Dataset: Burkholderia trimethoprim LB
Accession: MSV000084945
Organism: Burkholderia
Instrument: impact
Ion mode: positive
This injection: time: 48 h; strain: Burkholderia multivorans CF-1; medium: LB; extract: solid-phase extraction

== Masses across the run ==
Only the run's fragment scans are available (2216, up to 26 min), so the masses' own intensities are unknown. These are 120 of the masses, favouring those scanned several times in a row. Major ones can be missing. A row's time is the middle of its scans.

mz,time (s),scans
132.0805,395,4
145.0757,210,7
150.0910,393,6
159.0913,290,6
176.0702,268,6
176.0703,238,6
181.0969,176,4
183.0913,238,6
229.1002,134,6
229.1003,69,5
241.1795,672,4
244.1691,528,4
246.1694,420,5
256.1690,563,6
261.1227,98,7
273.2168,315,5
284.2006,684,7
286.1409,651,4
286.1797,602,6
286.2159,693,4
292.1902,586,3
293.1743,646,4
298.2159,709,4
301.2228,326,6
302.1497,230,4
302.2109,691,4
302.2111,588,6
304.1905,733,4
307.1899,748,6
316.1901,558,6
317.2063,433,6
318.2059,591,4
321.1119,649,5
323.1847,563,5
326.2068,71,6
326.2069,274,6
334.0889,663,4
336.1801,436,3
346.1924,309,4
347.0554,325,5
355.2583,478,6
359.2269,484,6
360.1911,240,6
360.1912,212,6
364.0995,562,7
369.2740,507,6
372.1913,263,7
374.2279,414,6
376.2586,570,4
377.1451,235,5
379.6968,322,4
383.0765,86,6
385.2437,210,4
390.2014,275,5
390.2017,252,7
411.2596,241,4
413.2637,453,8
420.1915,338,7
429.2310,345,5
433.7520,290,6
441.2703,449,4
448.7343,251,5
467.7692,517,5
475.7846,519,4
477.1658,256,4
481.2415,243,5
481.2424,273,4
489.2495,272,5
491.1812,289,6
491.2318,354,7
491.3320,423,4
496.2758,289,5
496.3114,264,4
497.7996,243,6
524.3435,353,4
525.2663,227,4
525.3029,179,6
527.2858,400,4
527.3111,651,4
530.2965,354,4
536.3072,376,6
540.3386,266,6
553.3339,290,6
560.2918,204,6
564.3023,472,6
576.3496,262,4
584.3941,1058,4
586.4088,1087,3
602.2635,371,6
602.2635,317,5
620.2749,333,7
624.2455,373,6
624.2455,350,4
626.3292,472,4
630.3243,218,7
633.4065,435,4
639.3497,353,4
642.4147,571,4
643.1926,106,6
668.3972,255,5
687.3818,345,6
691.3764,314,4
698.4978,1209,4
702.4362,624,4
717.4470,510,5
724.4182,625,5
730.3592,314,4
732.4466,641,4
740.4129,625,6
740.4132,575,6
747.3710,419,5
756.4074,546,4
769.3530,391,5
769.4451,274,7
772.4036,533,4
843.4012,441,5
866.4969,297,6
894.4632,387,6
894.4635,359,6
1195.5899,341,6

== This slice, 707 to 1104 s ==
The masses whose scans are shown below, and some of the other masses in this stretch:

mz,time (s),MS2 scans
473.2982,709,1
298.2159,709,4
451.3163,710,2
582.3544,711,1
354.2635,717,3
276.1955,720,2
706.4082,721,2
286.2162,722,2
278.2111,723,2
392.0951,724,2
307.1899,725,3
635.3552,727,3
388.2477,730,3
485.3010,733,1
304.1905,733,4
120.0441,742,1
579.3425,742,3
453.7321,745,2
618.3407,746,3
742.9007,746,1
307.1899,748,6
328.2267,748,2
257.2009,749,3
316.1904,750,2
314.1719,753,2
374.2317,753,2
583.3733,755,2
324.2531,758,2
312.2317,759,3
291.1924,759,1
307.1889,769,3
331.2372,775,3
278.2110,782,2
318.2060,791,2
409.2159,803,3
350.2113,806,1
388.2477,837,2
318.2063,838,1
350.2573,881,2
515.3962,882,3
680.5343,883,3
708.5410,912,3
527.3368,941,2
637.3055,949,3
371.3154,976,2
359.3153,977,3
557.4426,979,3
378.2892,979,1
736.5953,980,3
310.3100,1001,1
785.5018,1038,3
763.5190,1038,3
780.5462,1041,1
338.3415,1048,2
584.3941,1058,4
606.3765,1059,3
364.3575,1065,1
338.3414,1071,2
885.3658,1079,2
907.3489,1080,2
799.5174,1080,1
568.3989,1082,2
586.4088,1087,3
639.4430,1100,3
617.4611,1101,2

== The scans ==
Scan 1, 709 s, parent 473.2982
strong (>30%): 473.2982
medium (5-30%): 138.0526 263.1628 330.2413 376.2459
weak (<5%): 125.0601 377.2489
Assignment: Likely formula C25H42N2O5 ([M+Na]+, ion C25H42N2NaO5+). Likely class: Peptidomimetics.
Peak assignments:
  473.2982 C25H42N2NaO5+ precursor
  376.2459 C20H35NNaO4+
  138.0526 C5H9NNaO2+
  125.0601 C7H9O2+
Structure candidates for C25H42N2O5 [M+Na]+, most likely first:
  CCC(C)C1NC(=O)C(C)CCC(C(C)CCCCC(C)=O)OC(=O)C2CCCN2C1=O (in silico), p=0.11
  not listed, p=0.89

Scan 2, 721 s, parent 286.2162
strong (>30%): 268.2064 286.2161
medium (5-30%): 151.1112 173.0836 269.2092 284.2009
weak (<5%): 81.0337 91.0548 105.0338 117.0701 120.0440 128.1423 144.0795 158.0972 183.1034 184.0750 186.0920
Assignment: Likely formula C19H27NO ([M+H]+, ion C19H28NO+). Likely class: Quinolines and derivatives.
Peak assignments:
  286.2161 C19H28NO+ precursor
  268.2064 C19H26N+
  186.0920 C12H12NO+
  183.1034 C13H13N+•
  173.0836 C11H11NO+•
  158.0972 C11H12N+
  151.1112 C10H15O+
  128.1423 C8H18N+
  120.0440 C7H6NO+
  117.0701 C9H9+
  105.0338 C7H5O+
  91.0548 C7H7+
  81.0337 C5H5O+
Structure candidates for C19H27NO [M+H]+, most likely first:
  1-(4-methylquinolin-2-yl)nonan-1-ol, CCCCCCCCC(O)c1cc(C)c2ccccc2n1, p=0.20
  not listed, p=0.80

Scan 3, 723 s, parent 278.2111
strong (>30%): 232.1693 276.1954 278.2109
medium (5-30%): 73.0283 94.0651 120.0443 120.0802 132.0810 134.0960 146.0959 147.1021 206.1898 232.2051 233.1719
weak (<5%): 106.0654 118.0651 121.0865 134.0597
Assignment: Likely formula C17H27NO2 ([M+H]+, ion C17H28NO2+).
Peak assignments:
  278.2109 C17H28NO2+ precursor
  232.2051 C16H26N+
  232.1693 C15H22NO+
  206.1898 C14H24N+
  146.0959 C10H12N+
  134.0960 C9H12N+
  134.0597 C8H8NO+
  132.0810 C9H10N+
  120.0802 C8H10N+
  120.0443 C7H6NO+
  118.0651 C8H8N+
  106.0654 C7H8N+
  94.0651 C6H8N+
  73.0283 C3H5O2+
Structure candidates for C17H27NO2 [M+H]+, most likely first:
  CCCCCCCCNc1ccc(C(=O)CCO)cc1 (in silico), p=0.06
  4-decyl-1-methylpyridin-1-ium-3-carboxylate, CCCCCCCCCCc1cc[n+](C)cc1C(=O)[O-], p=0.04
  not listed, p=0.90

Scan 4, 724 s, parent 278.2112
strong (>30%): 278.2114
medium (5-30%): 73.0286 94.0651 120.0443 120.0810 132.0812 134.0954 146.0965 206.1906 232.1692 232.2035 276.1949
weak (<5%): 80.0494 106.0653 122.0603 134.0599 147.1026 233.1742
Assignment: Likely formula C17H27NO2 ([M+H]+, ion C17H28NO2+).
Peak assignments:
  278.2114 C17H28NO2+ precursor
  232.1692 C15H22NO+
  206.1906 C14H24N+
  146.0965 C10H12N+
  134.0954 C9H12N+
  134.0599 C8H8NO+
  132.0812 C9H10N+
  122.0603 C7H8NO+
  120.0810 C8H10N+
  120.0443 C7H6NO+
  106.0653 C7H8N+
  94.0651 C6H8N+
  80.0494 C5H6N+
  73.0286 C3H5O2+
Structure candidates for C17H27NO2 [M+H]+, most likely first:
  CCCCCCCCNc1ccc(C(=O)CCO)cc1 (in silico), p=0.06
  4-decyl-1-methylpyridin-1-ium-3-carboxylate, CCCCCCCCCCc1cc[n+](C)cc1C(=O)[O-], p=0.04
  not listed, p=0.90

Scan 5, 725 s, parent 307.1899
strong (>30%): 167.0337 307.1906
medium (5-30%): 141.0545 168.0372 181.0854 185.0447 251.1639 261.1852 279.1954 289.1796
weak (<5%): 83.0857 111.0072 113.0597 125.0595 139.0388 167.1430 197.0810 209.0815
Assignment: Composition C18H27O4+; not identified further.
Peak assignments:
  307.1906 C18H27O4+ precursor
  289.1796 C18H25O3+
  279.1954 C17H27O3+
  261.1852 C17H25O2+
  251.1639 C15H23O3+
  181.0854 C10H13O3+
  167.1430 C11H19O+
  167.0337 C8H7O4+
  141.0545 C7H9O3+

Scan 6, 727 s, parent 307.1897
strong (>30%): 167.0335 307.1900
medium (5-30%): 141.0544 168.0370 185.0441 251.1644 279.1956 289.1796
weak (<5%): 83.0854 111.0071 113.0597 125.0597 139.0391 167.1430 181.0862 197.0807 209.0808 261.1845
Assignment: Composition C18H27O4+; not identified further.
Peak assignments:
  307.1900 C18H27O4+ precursor
  289.1796 C18H25O3+
  279.1956 C17H27O3+
  261.1845 C17H25O2+
  251.1644 C15H23O3+
  181.0862 C10H13O3+
  167.1430 C11H19O+
  167.0335 C8H7O4+
  141.0544 C7H9O3+

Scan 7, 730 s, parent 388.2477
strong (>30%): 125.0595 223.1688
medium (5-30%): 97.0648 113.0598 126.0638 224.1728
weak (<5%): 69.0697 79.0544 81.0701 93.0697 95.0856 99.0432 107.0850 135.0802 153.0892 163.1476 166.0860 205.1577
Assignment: Best ion formula, uncertain: C23H34NO4+.
Peak assignments:
  223.1688 C14H23O2+
  125.0595 C7H9O2+
  113.0598 C6H9O2+
  97.0648 C6H9O+

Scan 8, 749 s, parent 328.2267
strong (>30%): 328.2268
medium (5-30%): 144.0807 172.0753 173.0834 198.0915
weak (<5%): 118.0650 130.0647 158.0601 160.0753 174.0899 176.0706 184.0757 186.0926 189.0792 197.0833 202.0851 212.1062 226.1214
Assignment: Level 4: C21H29NO2 | [M+H]+.
Peak assignments:
  328.2268 C21H30NO2+ precursor
  212.1062 C14H14NO+
  202.0851 C12H12NO2+
  198.0915 C13H12NO+
  197.0833 C13H11NO+•
  189.0792 C11H11NO2+•
  184.0757 C12H10NO+
  176.0706 C10H10NO2+
  173.0834 C11H11NO+•
  172.0753 C11H10NO+
  160.0753 C10H10NO+
  158.0601 C10H8NO+
  144.0807 C10H10N+
  130.0647 C9H8N+
  118.0650 C8H8N+

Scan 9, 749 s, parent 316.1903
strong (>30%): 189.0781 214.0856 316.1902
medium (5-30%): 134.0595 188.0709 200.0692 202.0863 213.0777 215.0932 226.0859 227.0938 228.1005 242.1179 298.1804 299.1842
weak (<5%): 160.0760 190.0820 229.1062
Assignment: Likely formula C19H25NO3 ([M+H]+, ion C19H26NO3+).
Peak assignments:
  316.1902 C19H26NO3+ precursor
  298.1804 C19H24NO2+
  242.1179 C15H16NO2+
  227.0938 C14H13NO2+•
  215.0932 C13H13NO2+•
  214.0856 C13H12NO2+
  213.0777 C13H11NO2+•
  202.0863 C12H12NO2+
  189.0781 C11H11NO2+•
  188.0709 C11H10NO2+
  160.0760 C10H10NO+
  134.0595 C8H8NO+

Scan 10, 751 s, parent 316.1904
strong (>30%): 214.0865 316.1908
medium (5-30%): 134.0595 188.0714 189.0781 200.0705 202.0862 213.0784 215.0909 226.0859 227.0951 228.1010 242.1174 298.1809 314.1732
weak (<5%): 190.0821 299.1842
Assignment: Likely formula C19H25NO3 ([M+H]+, ion C19H26NO3+). Likely class: Quinolines and derivatives.
Peak assignments:
  316.1908 C19H26NO3+ precursor
  298.1809 C19H24NO2+
  242.1174 C15H16NO2+
  228.1010 C14H14NO2+
  214.0865 C13H12NO2+
  213.0784 C13H11NO2+•
  202.0862 C12H12NO2+
  200.0705 C12H10NO2+
  189.0781 C11H11NO2+•
  188.0714 C11H10NO2+
  134.0595 C8H8NO+

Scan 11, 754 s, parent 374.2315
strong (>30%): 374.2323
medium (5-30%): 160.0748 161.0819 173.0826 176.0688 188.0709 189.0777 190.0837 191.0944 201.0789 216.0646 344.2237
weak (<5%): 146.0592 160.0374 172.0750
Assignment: Composition C22H32NO4+; not identified further.
Peak assignments:
  374.2323 C22H32NO4+ precursor
  216.0646 C12H10NO3+
  201.0789 C12H11NO2+•
  191.0944 C11H13NO2+•
  189.0777 C11H11NO2+•
  188.0709 C11H10NO2+
  173.0826 C11H11NO+•
  172.0750 C11H10NO+
  160.0748 C10H10NO+
  146.0592 C9H8NO+

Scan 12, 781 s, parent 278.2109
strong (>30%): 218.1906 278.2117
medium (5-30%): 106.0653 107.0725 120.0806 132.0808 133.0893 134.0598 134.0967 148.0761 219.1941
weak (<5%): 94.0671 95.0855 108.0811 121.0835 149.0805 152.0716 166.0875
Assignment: Likely formula C17H27NO2 ([M+H]+, ion C17H28NO2+).
Peak assignments:
  278.2117 C17H28NO2+ precursor
  218.1906 C15H24N+
  148.0761 C9H10NO+
  134.0967 C9H12N+
  134.0598 C8H8NO+
  132.0808 C9H10N+
  120.0806 C8H10N+
  108.0811 C7H10N+
  106.0653 C7H8N+

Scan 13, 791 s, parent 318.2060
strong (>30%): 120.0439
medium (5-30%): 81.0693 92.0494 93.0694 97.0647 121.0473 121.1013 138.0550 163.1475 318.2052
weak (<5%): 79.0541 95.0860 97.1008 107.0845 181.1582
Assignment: Composition C19H28NO3+; not identified further.
Peak assignments:
  318.2052 C19H28NO3+ precursor
  163.1475 C12H19+
  138.0550 C7H8NO2+
  121.1013 C9H13+
  120.0439 C7H6NO+
  107.0845 C8H11+
  97.0647 C6H9O+
  93.0694 C7H9+
  92.0494 C6H6N+
  81.0693 C6H9+
  79.0541 C6H7+

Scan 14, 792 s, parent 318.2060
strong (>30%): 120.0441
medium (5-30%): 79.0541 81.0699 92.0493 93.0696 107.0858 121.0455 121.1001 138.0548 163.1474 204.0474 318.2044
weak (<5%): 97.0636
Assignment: Composition C19H28NO3+; not identified further.
Peak assignments:
  318.2044 C19H28NO3+ precursor
  163.1474 C12H19+
  138.0548 C7H8NO2+
  121.1001 C9H13+
  120.0441 C7H6NO+
  107.0858 C8H11+
  93.0696 C7H9+
  92.0493 C6H6N+
  81.0699 C6H9+
  79.0541 C6H7+

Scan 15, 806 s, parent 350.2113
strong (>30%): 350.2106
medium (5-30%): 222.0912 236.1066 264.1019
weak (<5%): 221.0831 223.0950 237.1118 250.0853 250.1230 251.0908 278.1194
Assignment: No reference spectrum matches. Candidate ion formulas, none certain: C23H28NO2+ 0.88. Assuming C23H28NO2+: peaks explained: 264.1019 C17H14NO2+, 250.1230 C17H16NO+, 250.0853 C16H12NO2+, 236.1066 C16H14NO+, 222.0912 C15H12NO+.

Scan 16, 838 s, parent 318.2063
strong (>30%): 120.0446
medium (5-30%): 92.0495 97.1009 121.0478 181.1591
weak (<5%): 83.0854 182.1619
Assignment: Composition C19H28NO3+; not identified further.
Peak assignments:
  181.1591 C12H21O+
  120.0446 C7H6NO+
  97.1009 C7H13+
  92.0495 C6H6N+

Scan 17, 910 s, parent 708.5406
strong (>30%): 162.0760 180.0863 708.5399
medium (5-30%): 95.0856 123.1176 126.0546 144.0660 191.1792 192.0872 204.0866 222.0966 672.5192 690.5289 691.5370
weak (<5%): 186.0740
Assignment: [M+H]+ of C41H73NO8. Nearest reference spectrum Bacteriohopanetetrol carbapseudopentose ether, C(CC(C)C1CCC2(C)C1CCC1(C)C2CCC2C3(C)CCCC(C)(C)C3CCC21C)C(O)C(O)C(O)COC1C(N)C(O)C(O)C1(O)CO; the fit is partial, so an isomer is as likely.
Peak assignments:
  708.5399 C41H74NO8+ precursor
  690.5289 C41H72NO7+
  222.0966 C8H16NO6+
  204.0866 C8H14NO5+
  191.1792 C14H23+
  180.0863 C6H14NO5+
  162.0760 C6H12NO4+
  144.0660 C6H10NO3+
  126.0546 C6H8NO2+
  123.1176 C9H15+
  95.0856 C7H11+

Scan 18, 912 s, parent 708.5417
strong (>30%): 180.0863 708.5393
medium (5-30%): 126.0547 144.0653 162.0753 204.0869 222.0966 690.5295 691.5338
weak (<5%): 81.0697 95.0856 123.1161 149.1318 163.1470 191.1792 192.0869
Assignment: [M+H]+ of Bacteriohopanetetrol carbapseudopentose ether (C41H73NO8); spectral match. CC(CCC(O)C(O)C(O)COC1C(N)C(O)C(O)C1(O)CO)C1CCC2(C)C1CCC1(C)C2CCC2C3(C)CCCC(C)(C)C3CCC21C.
Peak assignments:
  708.5393 C41H74NO8+ precursor
  690.5295 C41H72NO7+
  222.0966 C8H16NO6+ from *C(O)COC1C(N)C(O)C(O)C1(O)CO
  204.0869 C8H14NO5+
  191.1792 C14H23+
  180.0863 C6H14NO5+ from *OC1C(N)C(O)C(O)C1(O)CO
  162.0753 C6H12NO4+ from *C1C(N)C(O)C(O)C1(O)CO
  149.1318 C11H17+
  144.0653 C6H10NO3+
  126.0547 C6H8NO2+
  123.1161 C9H15+
  95.0856 C7H11+
  81.0697 C6H9+

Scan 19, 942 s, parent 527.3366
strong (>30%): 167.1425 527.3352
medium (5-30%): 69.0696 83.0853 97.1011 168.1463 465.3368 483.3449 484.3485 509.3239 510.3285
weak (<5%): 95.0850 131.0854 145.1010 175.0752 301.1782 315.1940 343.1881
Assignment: Composition C32H47O6+; not identified further.
Peak assignments:
  527.3352 C32H47O6+ precursor
  509.3239 C32H45O5+
  483.3449 C31H47O4+
  465.3368 C31H45O3+
  167.1425 C11H19O+
  97.1011 C7H13+
  95.0850 C7H11+
  83.0853 C6H11+
  69.0696 C5H9+

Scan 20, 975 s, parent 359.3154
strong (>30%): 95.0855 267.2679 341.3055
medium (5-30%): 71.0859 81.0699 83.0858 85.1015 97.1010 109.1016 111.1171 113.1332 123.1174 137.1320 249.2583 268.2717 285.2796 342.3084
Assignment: Level 3: C21H42O4 | [M+H]+ | MG 18:0 or isomer. Branching and the place of the chain on the backbone are not determined.
Peak assignments:
  341.3055 C21H41O3+
  285.2796 C18H37O2+
  267.2679 C18H35O+
  249.2583 C18H33+
  137.1320 C10H17+
  123.1174 C9H15+
  111.1171 C8H15+
  109.1016 C8H13+
  97.1010 C7H13+
  95.0855 C7H11+
  85.1015 C6H13+
  83.0858 C6H11+
  81.0699 C6H9+
  71.0859 C5H11+

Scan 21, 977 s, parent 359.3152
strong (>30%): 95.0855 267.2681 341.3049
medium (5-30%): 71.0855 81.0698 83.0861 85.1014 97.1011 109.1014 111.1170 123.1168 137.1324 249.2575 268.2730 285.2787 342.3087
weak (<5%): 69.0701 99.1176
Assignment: C21H42O4, [M+H]+: MG 18:0 or an isomer (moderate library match).
Peak assignments:
  341.3049 C21H41O3+
  285.2787 C18H37O2+
  267.2681 C18H35O+
  249.2575 C18H33+
  137.1324 C10H17+
  123.1168 C9H15+
  111.1170 C8H15+
  109.1014 C8H13+
  99.1176 C7H15+
  97.1011 C7H13+
  95.0855 C7H11+
  85.1014 C6H13+
  83.0861 C6H11+
  81.0698 C6H9+
  71.0855 C5H11+
  69.0701 C5H9+

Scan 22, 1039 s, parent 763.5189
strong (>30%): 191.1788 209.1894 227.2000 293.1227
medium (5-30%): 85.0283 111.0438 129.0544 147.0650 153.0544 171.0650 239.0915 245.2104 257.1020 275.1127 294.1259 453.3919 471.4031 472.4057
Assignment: [M+H]+ of C40H74O13; a weak lead is CCCCCCCCCCCC(CC(=O)O)OC(=O)CC(CCCCCCCCCCC)OC1OC(C)C(O)C(O)C1OC1OC(C)C(O)C(O)C1O or something close to it.
Peak assignments:
  471.4031 C28H55O5+
  453.3919 C28H53O4+
  293.1227 C12H21O8+
  275.1127 C12H19O7+
  257.1020 C12H17O6+
  245.2104 C14H29O3+
  239.0915 C12H15O5+
  227.2000 C14H27O2+
  209.1894 C14H25O+
  191.1788 C14H23+
  171.0650 C8H11O4+
  153.0544 C8H9O3+
  147.0650 C6H11O4+
  129.0544 C6H9O3+
  111.0438 C6H7O2+
  85.0283 C4H5O2+

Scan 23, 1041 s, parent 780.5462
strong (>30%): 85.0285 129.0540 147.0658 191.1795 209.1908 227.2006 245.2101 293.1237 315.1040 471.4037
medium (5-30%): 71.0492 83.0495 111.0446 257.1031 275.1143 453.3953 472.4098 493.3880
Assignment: Elutes with scan 22, and the two masses fit one molecule, C40H74O13, as [M+H]+ there and [M+NH4]+ here. The ion is then C40H78NO13+.
Peak assignments:
  471.4037 C28H55O5+
  293.1237 C12H21O8+
  275.1143 C15H17NO4+•
  245.2101 C14H29O3+
  227.2006 C14H27O2+
  209.1908 C14H25O+
  191.1795 C14H23+
  147.0658 C6H11O4+
  129.0540 C6H9O3+
  111.0446 C6H7O2+
  85.0285 C4H5O2+
  83.0495 C5H7O+
  71.0492 C4H7O+
Structure candidates for C40H74O13 [M+NH4]+, most likely first:
  CCCCCCCCCCCC(CC(=O)O)OC(=O)CC(CCCCCCCCCCC)OC1OC(C)C(O)C(O)C1OC1OC(C)C(O)C(O)C1O, p=0.43
  not listed, p=0.57

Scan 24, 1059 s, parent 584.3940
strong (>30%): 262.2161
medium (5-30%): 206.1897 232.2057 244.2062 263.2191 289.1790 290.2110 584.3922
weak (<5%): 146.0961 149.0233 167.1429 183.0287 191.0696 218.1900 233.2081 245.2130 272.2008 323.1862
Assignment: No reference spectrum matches. Candidate ion formulas, none certain: C35H54NO6+ 0.70. Assuming C35H54NO6+: peaks explained: 290.2110 C18H28NO2+, 289.1790 C18H25O3+, 262.2161 C17H28NO+, 244.2062 C17H26N+, 232.2057 C16H26N+, 206.1897 C14H24N+, 146.0961 C10H12N+.

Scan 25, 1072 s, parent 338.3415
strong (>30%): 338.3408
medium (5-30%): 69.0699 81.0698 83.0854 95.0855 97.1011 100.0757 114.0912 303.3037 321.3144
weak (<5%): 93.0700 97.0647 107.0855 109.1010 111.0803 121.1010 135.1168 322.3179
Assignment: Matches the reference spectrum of FA 22:1 amide: C22H43NO, ion [M+H]+. The chain is known only by its carbons and double bonds.
Peak assignments:
  338.3408 C22H44NO+ precursor
  321.3144 C22H41O+
  303.3037 C22H39+
  135.1168 C10H15+
  121.1010 C9H13+
  114.0912 C6H12NO+
  111.0803 C7H11O+
  109.1010 C8H13+
  107.0855 C8H11+
  100.0757 C5H10NO+
  97.1011 C7H13+
  97.0647 C6H9O+
  95.0855 C7H11+
  93.0700 C7H9+
  83.0854 C6H11+
  81.0698 C6H9+

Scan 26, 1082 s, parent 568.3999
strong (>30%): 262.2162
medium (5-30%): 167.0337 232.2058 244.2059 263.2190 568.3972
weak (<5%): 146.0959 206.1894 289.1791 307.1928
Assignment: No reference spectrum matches. Candidate ion formulas, none certain: C35H54NO5+ 0.33.

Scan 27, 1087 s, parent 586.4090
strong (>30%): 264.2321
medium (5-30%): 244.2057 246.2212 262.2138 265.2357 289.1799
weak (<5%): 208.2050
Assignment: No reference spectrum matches. Candidate ion formulas, none certain: C35H56NO6+ 0.83. Assuming C35H56NO6+: peaks explained: 289.1799 C18H25O3+, 264.2321 C17H30NO+, 246.2212 C17H28N+, 244.2057 C17H26N+, 208.2050 C14H26N+.

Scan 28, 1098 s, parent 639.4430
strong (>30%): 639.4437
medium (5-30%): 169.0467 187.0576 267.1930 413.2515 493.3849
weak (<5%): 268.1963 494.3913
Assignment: [M+Na]+ of C34H64O9; a weak lead is CCCCCCCCCCCC(CC(=O)O)OC(=O)CC(CCCCCCCCCCC)OC1OC(C)C(O)C(O)C1O or something close to it. Likely class: Fatty Acyls.
Peak assignments:
  639.4437 C34H64NaO9+ precursor
  493.3849 C28H54NaO5+
  267.1930 C14H28NaO3+
  187.0576 C6H12NaO5+
  169.0467 C6H10NaO4+

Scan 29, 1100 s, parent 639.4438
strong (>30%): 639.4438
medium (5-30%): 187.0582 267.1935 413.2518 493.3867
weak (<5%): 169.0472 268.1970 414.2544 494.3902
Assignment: [M+Na]+ of C34H64O9; a weak lead is CCCCCCCCCCCC(CC(=O)O)OC(=O)CC(CCCCCCCCCCC)OC1OC(C)C(O)C(O)C1O or something close to it.
Peak assignments:
  639.4438 C34H64NaO9+ precursor
  493.3867 C28H54NaO5+
  267.1935 C14H28NaO3+
  187.0582 C6H12NaO5+
  169.0472 C6H10NaO4+

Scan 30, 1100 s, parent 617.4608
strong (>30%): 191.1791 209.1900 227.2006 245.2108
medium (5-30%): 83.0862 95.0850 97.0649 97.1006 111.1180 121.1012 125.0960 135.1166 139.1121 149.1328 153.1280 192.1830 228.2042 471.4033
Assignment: Elutes with scan 28, and together they fit one molecule, C34H64O9, as [M+Na]+ there and [M+H]+ here. The ion is then C34H65O9+.
Peak assignments:
  471.4033 C28H55O5+
  245.2108 C14H29O3+
  227.2006 C14H27O2+
  209.1900 C14H25O+
  191.1791 C14H23+
  153.1280 C10H17O+
  149.1328 C11H17+
  139.1121 C9H15O+
  135.1166 C10H15+
  125.0960 C8H13O+
  121.1012 C9H13+
  97.1006 C7H13+
  97.0649 C6H9O+
  95.0850 C7H11+
  83.0862 C6H11+
Structure candidates for C34H64O9 [M+H]+, most likely first:
  CCCCCCCCCCCC(CC(=O)O)OC(=O)CC(CCCCCCCCCCC)OC1OC(C)C(O)C(O)C1O, p=0.44
  not listed, p=0.56

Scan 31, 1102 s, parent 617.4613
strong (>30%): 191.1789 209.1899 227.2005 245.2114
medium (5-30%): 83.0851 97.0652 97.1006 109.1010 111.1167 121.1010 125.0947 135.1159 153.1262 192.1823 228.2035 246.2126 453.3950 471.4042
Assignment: Appears at about the same time as scan 28, and the two masses fit one molecule, C34H64O9, as [M+Na]+ there and [M+H]+ here. So this ion is probably C34H65O9+.
Peak assignments:
  471.4042 C28H55O5+
  453.3950 C28H53O4+
  245.2114 C14H29O3+
  227.2005 C14H27O2+
  209.1899 C14H25O+
  191.1789 C14H23+
  135.1159 C10H15+
  121.1010 C9H13+
  111.1167 C8H15+
  109.1010 C8H13+
  97.1006 C7H13+
  97.0652 C6H9O+
  83.0851 C6H11+
Structure candidates for C34H64O9 [M+H]+, most likely first:
  CCCCCCCCCCCC(CC(=O)O)OC(=O)CC(CCCCCCCCCCC)OC1OC(C)C(O)C(O)C1O, p=0.44
  not listed, p=0.56

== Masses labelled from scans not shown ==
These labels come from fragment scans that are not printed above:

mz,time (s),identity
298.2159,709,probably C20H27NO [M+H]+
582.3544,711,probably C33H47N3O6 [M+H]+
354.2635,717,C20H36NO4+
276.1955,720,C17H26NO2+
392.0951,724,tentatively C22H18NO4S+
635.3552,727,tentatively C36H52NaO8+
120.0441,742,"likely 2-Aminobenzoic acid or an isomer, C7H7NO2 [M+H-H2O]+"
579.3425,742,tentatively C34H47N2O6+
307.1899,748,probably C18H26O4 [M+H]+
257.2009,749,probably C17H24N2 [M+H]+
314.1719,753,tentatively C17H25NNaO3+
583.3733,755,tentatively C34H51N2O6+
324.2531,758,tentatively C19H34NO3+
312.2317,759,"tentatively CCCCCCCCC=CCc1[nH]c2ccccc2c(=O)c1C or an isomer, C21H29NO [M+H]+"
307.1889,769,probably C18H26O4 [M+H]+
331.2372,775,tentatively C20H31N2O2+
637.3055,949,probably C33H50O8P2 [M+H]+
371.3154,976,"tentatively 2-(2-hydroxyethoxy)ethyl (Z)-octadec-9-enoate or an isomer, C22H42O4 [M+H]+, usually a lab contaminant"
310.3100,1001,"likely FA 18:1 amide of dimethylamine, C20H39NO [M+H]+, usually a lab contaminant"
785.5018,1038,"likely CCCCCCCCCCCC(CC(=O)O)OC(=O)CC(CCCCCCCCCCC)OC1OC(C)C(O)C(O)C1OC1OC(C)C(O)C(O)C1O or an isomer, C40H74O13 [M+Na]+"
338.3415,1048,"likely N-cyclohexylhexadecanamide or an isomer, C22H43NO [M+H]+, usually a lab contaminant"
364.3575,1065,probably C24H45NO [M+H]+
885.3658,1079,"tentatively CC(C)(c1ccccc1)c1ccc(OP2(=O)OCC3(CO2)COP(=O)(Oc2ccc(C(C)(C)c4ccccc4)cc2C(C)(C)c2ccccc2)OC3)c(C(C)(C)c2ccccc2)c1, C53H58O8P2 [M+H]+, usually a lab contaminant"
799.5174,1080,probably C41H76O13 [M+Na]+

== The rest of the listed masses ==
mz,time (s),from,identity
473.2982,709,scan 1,probably C25H42N2O5 [M+Na]+
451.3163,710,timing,probably [M+H]+ of the molecule that gives 473.2982 (C25H42N2O5)
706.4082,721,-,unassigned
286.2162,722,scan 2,probably C19H27NO [M+H]+
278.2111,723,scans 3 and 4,probably C17H27NO2 [M+H]+
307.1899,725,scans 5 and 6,C18H27O4+
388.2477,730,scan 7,tentatively C23H34NO4+
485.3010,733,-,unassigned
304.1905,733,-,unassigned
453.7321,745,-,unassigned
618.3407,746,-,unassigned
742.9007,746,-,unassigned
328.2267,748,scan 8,probably C21H29NO2 [M+H]+
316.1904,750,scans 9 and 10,probably C19H25NO3 [M+H]+
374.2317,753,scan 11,C22H32NO4+
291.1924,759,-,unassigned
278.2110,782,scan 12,probably C17H27NO2 [M+H]+
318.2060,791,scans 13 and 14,C19H28NO3+
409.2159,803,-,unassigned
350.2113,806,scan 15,unassigned
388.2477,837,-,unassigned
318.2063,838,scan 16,C19H28NO3+
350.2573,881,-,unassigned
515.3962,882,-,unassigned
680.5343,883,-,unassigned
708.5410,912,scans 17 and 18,"putatively Bacteriohopanetetrol carbapseudopentose ether, C41H73NO8 [M+H]+"
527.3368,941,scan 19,C32H47O6+
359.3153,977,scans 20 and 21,"tentatively MG 18:0 or an isomer, C21H42O4 [M+H]+"
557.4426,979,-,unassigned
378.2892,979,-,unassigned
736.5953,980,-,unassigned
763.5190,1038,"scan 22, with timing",probably [M+H]+ of the molecule that gives 785.5018 (C40H74O13)
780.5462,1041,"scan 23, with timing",probably [M+NH4]+ of the molecule that gives 785.5018 (C40H74O13)
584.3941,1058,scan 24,unassigned
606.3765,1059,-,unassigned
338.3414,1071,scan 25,"putatively FA 22:1 amide, C22H43NO [M+H]+, usually a lab contaminant"
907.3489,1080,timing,"probably [M+Na]+ of the molecule that gives 885.3658 (C53H58O8P2), usually a lab contaminant"
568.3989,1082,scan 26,unassigned
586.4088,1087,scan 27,unassigned
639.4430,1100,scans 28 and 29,"tentatively CCCCCCCCCCCC(CC(=O)O)OC(=O)CC(CCCCCCCCCCC)OC1OC(C)C(O)C(O)C1O or an isomer, C34H64O9 [M+Na]+"
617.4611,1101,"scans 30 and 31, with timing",probably [M+H]+ of the molecule that gives 639.4430 (C34H64O9)

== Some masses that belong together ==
- At 709 s, 2 masses probably come from one molecule, C25H42N2O5: 473.2982 [M+Na]+ and 451.3163 [M+H]+.
- At 1038 s, 3 masses probably come from one molecule, likely CCCCCCCCCCCC(CC(=O)O)OC(=O)CC(CCCCCCCCCCC)OC1OC(C)C(O)C(O)C1OC1OC(C)C(O)C(O)C1O or an isomer (C40H74O13): 785.5018 [M+Na]+, 763.5190 [M+H]+ and 780.5462 [M+NH4]+.
- At 1079 s, 2 masses probably come from one molecule, tentatively CC(C)(c1ccccc1)c1ccc(OP2(=O)OCC3(CO2)COP(=O)(Oc2ccc(C(C)(C)c4ccccc4)cc2C(C)(C)c2ccccc2)OC3)c(C(C)(C)c2ccccc2)c1 (C53H58O8P2), usually a lab contaminant: 885.3658 [M+H]+ and 907.3489 [M+Na]+.
- At 1100 s, 2 masses probably come from one molecule, tentatively CCCCCCCCCCCC(CC(=O)O)OC(=O)CC(CCCCCCCCCCC)OC1OC(C)C(O)C(O)C1O or an isomer (C34H64O9): 639.4430 [M+Na]+ and 617.4611 [M+H]+.